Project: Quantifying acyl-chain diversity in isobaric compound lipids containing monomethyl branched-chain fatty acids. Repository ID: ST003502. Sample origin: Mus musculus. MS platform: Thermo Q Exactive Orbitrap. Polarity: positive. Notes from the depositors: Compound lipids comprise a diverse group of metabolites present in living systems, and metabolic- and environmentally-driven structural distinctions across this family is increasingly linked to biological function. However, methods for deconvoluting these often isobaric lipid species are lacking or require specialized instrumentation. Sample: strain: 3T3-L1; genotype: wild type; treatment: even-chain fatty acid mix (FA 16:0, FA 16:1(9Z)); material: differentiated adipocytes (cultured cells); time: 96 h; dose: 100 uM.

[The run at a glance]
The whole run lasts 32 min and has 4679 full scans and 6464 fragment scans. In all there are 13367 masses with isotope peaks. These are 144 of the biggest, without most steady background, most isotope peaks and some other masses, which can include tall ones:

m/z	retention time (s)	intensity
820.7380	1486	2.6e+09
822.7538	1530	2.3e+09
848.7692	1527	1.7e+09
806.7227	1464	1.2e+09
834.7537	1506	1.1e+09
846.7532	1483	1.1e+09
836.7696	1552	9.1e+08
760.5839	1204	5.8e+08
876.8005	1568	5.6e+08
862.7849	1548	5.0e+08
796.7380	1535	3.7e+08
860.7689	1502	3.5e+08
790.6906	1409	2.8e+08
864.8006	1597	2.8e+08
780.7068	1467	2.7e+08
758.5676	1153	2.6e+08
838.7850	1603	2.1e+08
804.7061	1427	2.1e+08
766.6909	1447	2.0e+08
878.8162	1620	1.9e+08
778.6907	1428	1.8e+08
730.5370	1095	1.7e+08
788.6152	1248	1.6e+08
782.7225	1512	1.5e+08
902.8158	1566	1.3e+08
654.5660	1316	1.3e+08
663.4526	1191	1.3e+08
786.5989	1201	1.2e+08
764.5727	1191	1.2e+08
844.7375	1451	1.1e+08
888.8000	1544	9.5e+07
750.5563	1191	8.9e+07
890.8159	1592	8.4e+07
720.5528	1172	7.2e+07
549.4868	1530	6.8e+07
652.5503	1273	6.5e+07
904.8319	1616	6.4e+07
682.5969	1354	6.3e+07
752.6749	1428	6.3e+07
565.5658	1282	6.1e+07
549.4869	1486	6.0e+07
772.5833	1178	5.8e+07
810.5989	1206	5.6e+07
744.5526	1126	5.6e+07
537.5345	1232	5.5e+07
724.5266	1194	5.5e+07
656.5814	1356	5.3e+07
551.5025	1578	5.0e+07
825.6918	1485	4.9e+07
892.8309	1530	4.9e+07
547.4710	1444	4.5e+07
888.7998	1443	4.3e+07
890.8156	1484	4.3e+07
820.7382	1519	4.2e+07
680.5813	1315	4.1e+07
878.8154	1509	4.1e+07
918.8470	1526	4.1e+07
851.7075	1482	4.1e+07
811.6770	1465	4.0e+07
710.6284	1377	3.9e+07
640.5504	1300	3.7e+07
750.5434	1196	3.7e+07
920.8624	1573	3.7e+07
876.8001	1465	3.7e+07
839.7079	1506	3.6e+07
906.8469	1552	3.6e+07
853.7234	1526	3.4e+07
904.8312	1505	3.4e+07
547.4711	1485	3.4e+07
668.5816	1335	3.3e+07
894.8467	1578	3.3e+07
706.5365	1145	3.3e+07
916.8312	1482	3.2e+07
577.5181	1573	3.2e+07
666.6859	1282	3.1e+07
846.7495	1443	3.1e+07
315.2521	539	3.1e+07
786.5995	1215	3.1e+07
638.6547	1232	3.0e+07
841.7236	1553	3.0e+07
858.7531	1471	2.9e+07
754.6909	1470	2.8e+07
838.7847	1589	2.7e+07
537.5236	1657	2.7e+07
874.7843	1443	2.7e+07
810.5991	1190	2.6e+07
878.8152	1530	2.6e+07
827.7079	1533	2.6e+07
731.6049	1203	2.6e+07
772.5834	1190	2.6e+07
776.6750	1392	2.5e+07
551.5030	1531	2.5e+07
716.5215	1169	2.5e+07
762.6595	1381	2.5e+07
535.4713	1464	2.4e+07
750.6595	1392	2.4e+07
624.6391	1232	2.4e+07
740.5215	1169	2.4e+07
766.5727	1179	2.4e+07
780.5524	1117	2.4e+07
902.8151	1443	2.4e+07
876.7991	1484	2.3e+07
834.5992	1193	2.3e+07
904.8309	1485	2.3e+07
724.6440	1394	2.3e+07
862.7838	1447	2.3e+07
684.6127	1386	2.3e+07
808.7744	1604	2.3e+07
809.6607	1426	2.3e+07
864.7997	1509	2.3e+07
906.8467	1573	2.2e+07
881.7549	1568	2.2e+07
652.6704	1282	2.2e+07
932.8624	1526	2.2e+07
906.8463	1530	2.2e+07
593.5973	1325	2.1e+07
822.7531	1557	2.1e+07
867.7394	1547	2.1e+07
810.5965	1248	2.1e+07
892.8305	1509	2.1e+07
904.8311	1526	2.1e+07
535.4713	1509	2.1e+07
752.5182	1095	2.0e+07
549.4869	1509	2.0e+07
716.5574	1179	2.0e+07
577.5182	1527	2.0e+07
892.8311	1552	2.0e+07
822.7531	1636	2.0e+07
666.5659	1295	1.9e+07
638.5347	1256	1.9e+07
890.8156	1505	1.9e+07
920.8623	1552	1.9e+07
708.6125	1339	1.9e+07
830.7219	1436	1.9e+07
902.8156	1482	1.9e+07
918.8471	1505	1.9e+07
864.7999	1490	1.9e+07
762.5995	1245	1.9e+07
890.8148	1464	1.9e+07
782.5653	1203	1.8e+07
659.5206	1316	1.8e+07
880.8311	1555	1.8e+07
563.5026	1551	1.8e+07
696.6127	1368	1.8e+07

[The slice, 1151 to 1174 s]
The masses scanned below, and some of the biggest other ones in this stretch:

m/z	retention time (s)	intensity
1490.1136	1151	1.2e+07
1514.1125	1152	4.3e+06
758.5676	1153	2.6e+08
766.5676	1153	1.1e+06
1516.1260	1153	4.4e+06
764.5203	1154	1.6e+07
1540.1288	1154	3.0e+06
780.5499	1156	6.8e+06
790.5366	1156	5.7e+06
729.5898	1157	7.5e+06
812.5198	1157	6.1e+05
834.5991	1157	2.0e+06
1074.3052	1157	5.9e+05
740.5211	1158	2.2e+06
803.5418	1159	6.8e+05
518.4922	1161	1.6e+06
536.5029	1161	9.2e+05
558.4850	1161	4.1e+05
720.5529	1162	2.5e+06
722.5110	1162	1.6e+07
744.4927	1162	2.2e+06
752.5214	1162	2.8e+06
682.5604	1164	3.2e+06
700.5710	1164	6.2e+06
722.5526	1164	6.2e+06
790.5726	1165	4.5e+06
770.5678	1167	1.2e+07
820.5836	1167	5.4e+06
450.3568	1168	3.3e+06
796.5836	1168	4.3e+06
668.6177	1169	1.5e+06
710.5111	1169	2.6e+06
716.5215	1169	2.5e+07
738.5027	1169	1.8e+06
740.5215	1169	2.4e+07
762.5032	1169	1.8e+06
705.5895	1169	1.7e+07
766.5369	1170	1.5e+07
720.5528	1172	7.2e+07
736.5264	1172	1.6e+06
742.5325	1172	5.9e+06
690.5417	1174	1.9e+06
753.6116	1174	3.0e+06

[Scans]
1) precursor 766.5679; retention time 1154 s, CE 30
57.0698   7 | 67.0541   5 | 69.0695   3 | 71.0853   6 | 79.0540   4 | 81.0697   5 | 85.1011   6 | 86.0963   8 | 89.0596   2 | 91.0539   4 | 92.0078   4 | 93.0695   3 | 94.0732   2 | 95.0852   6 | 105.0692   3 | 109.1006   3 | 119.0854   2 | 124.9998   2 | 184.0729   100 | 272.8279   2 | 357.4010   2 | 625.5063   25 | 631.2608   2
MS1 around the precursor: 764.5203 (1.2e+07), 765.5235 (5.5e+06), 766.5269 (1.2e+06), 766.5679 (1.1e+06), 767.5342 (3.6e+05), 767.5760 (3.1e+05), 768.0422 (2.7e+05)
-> Small ions: 95.0852 C7H11+, 86.0963 C5H12N+, 85.1011 C6H13+, 71.0853 C5H11+, 57.0698 C4H9+. Formula: undetermined. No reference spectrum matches. The spectrum may be mixed.

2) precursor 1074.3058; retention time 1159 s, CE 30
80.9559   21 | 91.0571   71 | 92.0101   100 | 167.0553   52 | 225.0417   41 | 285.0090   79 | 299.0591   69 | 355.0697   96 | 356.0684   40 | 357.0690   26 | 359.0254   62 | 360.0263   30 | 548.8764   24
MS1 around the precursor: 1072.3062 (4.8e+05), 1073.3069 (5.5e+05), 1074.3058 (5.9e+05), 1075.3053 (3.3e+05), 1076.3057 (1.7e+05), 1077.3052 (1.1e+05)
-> Likely siloxane background ion. Confidence 0.95.

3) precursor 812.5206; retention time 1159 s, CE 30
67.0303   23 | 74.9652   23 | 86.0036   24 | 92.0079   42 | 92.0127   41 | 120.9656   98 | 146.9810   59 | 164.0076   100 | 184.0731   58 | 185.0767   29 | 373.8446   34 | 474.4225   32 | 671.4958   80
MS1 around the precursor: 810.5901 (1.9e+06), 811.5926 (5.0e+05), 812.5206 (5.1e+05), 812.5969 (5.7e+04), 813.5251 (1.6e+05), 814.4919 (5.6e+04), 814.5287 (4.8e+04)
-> The ion is C45H76NNaO8P+. This ion alone may not settle the call.

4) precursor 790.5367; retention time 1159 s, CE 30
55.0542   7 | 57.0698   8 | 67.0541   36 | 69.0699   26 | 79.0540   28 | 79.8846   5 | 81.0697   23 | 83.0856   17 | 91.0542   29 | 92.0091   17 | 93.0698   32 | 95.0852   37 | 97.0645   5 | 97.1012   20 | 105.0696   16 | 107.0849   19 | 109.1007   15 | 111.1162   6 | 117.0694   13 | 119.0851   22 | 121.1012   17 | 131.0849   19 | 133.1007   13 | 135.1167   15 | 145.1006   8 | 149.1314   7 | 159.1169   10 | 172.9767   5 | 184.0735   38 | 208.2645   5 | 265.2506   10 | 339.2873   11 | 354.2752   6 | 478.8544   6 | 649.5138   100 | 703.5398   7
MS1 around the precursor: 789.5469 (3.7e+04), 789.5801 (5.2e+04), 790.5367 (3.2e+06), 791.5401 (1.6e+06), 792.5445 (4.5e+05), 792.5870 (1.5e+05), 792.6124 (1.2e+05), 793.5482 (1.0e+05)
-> The ion is C45H77NO8P+. Confidence 1.00. Likely class: Glycerophospholipids.
Fragment ions: m/z 703.5398 C43H76O5P+ (loss of C2HNO3) | m/z 354.2752 C17H41NO4P+ | m/z 184.0735 C5H15NO4P+ | m/z 159.1169 C12H15+ | m/z 149.1314 C11H17+ | m/z 145.1006 C11H13+ | m/z 135.1167 C10H15+ | m/z 133.1007 C10H13+ | m/z 131.0849 C10H11+ | m/z 121.1012 C9H13+ | m/z 119.0851 C9H11+ | m/z 117.0694 C9H9+ | m/z 111.1162 C8H15+ | m/z 109.1007 C8H13+ | m/z 107.0849 C8H11+ | m/z 105.0696 C8H9+ | m/z 97.1012 C7H13+ | m/z 97.0645 C6H9O+ | m/z 95.0852 C7H11+ | m/z 93.0698 C7H9+ | m/z 91.0542 C7H7+ | m/z 83.0856 C6H11+ | m/z 81.0697 C6H9+ | m/z 79.0540 C6H7+ | m/z 69.0699 C5H9+ | m/z 67.0541 C5H7+ | m/z 57.0698 C4H9+ | m/z 55.0542 C4H7+

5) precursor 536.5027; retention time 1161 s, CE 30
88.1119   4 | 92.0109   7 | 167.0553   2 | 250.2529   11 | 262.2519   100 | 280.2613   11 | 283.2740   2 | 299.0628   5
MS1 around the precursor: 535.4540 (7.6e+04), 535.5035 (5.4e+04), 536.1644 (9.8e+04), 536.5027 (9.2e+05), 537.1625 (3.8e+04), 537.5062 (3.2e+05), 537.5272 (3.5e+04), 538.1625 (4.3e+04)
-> Tentatively the lipid Cer 34:2;O2 (C34H65NO3, [M+H]+). Confidence 0.52.
Fragment ions: m/z 262.2519 C18H32N+ | m/z 250.2529 C17H32N+

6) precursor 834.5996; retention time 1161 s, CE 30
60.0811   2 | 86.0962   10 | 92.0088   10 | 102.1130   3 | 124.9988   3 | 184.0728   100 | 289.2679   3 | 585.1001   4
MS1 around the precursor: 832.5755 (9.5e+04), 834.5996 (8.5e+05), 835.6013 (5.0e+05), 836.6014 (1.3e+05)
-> Level 3: PC 40:6 | C48H84NO8P | [M+H]+.
Fragment ions: m/z 184.0728 C5H15NO4P+ | m/z 86.0962 C5H12N+

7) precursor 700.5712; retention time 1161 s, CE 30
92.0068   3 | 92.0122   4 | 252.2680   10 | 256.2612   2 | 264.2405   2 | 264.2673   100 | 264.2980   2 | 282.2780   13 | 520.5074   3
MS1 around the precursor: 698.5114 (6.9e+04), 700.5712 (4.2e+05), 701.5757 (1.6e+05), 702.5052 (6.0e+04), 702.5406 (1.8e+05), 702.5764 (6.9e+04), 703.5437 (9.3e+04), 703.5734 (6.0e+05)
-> [M+H]+ of HexCer 18:1;O2/16:0, C40H77NO8 (rule-based lipid annotation).
Fragment ions: m/z 282.2780 C18H36NO+ | m/z 264.2673 C18H34N+ | m/z 252.2680 C17H34N+

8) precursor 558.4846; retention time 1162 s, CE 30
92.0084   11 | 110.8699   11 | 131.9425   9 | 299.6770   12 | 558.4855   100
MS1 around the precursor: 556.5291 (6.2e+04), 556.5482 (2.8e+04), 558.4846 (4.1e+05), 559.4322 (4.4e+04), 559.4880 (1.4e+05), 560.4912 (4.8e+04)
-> Elutes with scan 5, and together they fit one molecule, C34H65NO3, as [M+H]+ there and [M+Na]+ here. The ion is then C34H65NNaO3+.

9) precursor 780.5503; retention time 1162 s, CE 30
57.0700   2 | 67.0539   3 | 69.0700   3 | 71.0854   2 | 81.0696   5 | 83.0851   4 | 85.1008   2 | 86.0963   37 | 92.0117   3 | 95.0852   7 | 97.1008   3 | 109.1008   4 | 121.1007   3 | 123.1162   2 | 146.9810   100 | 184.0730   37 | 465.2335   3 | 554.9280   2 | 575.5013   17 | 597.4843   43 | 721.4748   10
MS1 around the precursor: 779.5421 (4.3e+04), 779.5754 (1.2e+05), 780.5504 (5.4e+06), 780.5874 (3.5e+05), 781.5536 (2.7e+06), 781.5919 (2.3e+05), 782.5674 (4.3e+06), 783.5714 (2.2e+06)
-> Likely formula C42H80NO8P ([M+Na]+, ion C42H80NNaO8P+). Confidence 0.97. Likely class: Glycerophospholipids.
Fragment ions: m/z 721.4748 C39H71NaO8P+ (loss of C3H9N) | m/z 146.9810 C2H5NaO4P+ | m/z 95.0852 C7H11+ | m/z 86.0963 C5H12N+ | m/z 81.0696 C6H9+

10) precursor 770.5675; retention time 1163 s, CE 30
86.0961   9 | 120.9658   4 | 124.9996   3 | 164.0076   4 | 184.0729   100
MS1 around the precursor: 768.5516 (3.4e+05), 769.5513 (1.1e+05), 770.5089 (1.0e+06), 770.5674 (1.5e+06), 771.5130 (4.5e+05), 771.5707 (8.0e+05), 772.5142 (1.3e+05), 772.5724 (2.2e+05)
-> The ion is C43H81NO8P+. Confidence 1.00. Likely class: Glycerophospholipids.
Fragment ions: m/z 184.0729 C5H15NO4P+ | m/z 86.0961 C5H12N+

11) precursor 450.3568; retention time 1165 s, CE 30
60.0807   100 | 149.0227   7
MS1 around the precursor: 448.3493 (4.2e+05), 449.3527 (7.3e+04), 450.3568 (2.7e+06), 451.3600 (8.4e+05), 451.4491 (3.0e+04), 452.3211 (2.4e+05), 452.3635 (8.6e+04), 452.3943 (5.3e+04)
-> The ion is C27H48NO4+. Confidence 0.97.
Fragment ions: m/z 149.0227 C8H5O3+ | m/z 60.0807 C3H10N+

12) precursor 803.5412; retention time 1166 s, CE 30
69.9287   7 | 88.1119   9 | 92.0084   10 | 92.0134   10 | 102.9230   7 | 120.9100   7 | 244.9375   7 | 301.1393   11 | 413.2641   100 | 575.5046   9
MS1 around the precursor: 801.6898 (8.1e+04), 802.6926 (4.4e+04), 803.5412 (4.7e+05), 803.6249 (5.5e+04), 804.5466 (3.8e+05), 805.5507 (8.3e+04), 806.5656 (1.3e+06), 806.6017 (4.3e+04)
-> Best ion formula, uncertain: C48H76NaO8+. Confidence 0.74.
Fragment ions: m/z 413.2641 C24H38NaO4+ | m/z 301.1393 C16H22NaO4+

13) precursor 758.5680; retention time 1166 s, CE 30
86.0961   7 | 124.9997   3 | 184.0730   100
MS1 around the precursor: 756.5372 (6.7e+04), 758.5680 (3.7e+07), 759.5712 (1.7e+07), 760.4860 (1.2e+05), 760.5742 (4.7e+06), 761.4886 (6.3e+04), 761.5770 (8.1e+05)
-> Appears at about the same time as scan 9, and together they fit one molecule, C42H80NO8P, as [M+Na]+ there and [M+H]+ here. phosphatidylcholine; PC 34:2; C42H80NO8P; [M+H]+.
Fragment ions: m/z 184.0730 C5H15NO4P+ | m/z 86.0961 C5H12N+

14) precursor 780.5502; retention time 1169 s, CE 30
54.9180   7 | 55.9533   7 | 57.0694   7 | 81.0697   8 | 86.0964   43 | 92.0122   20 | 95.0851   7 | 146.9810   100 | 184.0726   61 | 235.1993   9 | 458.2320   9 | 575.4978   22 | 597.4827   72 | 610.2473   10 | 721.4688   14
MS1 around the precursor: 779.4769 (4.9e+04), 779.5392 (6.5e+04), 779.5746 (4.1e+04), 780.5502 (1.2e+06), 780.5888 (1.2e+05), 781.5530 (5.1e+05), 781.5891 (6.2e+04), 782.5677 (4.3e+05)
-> Likely formula C42H80NO8P ([M+Na]+, ion C42H80NNaO8P+). Confidence 0.97. Likely class: Glycerophospholipids.
Fragment ions: m/z 575.4978 C35H68NaO4+ | m/z 146.9810 C2H5NaO4P+ | m/z 95.0851 C7H11+ | m/z 86.0964 C5H12N+ | m/z 81.0697 C6H9+ | m/z 57.0694 C4H9+

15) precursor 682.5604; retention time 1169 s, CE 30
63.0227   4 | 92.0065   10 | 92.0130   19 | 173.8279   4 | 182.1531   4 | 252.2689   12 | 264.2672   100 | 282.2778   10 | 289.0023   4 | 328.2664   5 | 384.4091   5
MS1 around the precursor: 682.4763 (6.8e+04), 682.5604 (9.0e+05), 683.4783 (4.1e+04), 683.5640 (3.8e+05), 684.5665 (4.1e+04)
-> Lipid HexCer 34:1;O2 (C40H77NO8, [M+H-H2O]+); chains and positions are not fixed. Confidence 0.92.
Fragment ions: m/z 282.2778 C18H36NO+ | m/z 264.2672 C18H34N+ | m/z 252.2689 C17H34N+ | m/z 182.1531 C11H20NO+

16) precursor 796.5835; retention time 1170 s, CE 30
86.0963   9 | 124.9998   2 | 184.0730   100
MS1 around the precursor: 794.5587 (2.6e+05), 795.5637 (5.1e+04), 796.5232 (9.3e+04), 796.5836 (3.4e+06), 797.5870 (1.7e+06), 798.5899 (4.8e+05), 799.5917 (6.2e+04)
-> The ion is C45H83NO8P+. Confidence 0.94. Likely class: Glycerophospholipids.
Fragment ions: m/z 184.0730 C5H15NO4P+ | m/z 86.0963 C5H12N+

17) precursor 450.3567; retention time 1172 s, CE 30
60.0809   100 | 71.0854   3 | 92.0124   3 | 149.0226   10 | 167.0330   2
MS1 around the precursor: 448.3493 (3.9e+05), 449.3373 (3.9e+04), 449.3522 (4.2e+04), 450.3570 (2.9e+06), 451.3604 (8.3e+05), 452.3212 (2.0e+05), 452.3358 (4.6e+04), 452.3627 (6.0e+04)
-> The ion is C27H48NO4+. Confidence 0.97.
Fragment ions: m/z 149.0226 C8H5O3+ | m/z 60.0809 C3H10N+

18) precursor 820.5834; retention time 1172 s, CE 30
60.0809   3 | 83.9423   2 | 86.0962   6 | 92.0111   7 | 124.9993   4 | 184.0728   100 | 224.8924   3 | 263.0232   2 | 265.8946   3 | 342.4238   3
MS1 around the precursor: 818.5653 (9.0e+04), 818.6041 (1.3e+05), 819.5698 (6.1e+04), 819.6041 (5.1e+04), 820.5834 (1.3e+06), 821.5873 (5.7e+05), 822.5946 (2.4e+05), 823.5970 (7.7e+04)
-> The ion is C47H83NO8P+. Confidence 0.99. Likely class: Glycerophospholipids.
Fragment ions: m/z 184.0728 C5H15NO4P+ | m/z 124.9993 C2H6O4P+ | m/z 86.0962 C5H12N+

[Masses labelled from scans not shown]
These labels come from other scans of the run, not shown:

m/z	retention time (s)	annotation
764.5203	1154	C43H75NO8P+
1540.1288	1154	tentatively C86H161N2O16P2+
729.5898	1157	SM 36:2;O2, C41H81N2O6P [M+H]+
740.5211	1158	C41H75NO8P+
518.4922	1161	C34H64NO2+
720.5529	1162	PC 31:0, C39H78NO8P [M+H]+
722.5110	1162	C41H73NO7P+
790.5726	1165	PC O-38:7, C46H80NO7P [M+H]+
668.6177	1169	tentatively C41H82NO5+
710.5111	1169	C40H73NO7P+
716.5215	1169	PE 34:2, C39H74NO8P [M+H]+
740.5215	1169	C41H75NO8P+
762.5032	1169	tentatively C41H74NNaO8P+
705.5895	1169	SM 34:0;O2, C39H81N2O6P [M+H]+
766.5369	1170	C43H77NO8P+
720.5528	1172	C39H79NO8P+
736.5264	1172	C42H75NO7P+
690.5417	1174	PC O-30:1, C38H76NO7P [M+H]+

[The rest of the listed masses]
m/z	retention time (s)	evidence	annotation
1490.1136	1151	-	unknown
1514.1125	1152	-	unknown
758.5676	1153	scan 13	PC 34:2, C42H80NO8P [M+H]+
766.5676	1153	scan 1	unknown
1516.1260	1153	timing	probably [2M+H]+ of the molecule that gives 758.5676 (PC 34:2)
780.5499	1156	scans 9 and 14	probably C42H80NO8P [M+Na]+
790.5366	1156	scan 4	C45H77NO8P+
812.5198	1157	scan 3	probably C45H76NNaO8P+
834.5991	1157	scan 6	PC 40:6, C48H84NO8P [M+H]+
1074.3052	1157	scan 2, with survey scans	probably an isotope peak of 1072.3058
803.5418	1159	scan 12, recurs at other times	tentatively C48H76NaO8+ (perhaps background, or a peak's tail)
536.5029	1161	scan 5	tentatively Cer 34:2;O2, C34H65NO3 [M+H]+
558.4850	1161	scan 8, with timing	probably [M+Na]+ of the molecule that gives 536.5029 (tentatively Cer 34:2;O2)
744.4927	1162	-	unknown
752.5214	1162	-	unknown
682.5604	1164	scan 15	HexCer 34:1;O2, C40H77NO8 [M+H-H2O]+
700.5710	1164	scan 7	HexCer 18:1;O2/16:0, C40H77NO8 [M+H]+
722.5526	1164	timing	probably [M+Na]+ of the molecule that gives 700.5710 (HexCer 18:1;O2/16:0)
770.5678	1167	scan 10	C43H81NO8P+
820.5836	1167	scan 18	C47H83NO8P+
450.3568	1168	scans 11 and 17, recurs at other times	C27H48NO4+ (perhaps background, or a peak's tail)
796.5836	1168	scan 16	C45H83NO8P+
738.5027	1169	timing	probably [M+Na]+ of the molecule that gives 716.5215 (PE 34:2)
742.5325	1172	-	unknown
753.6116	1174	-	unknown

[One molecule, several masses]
- At 1153 s, 2 masses probably come from one molecule, PC 34:2 (C42H80NO8P): 758.5676 [M+H]+ and 1516.1260 [2M+H]+.
- At 1161 s, 2 masses probably come from one molecule, tentatively Cer 34:2;O2 (C34H65NO3): 536.5029 [M+H]+ and 558.4850 [M+Na]+.
- At 1164 s, 2 masses probably come from one molecule, HexCer 18:1;O2/16:0 (C40H77NO8): 700.5710 [M+H]+ and 722.5526 [M+Na]+.
- At 1169 s, 2 masses probably come from one molecule, PE 34:2 (C39H74NO8P): 716.5215 [M+H]+ and 738.5027 [M+Na]+.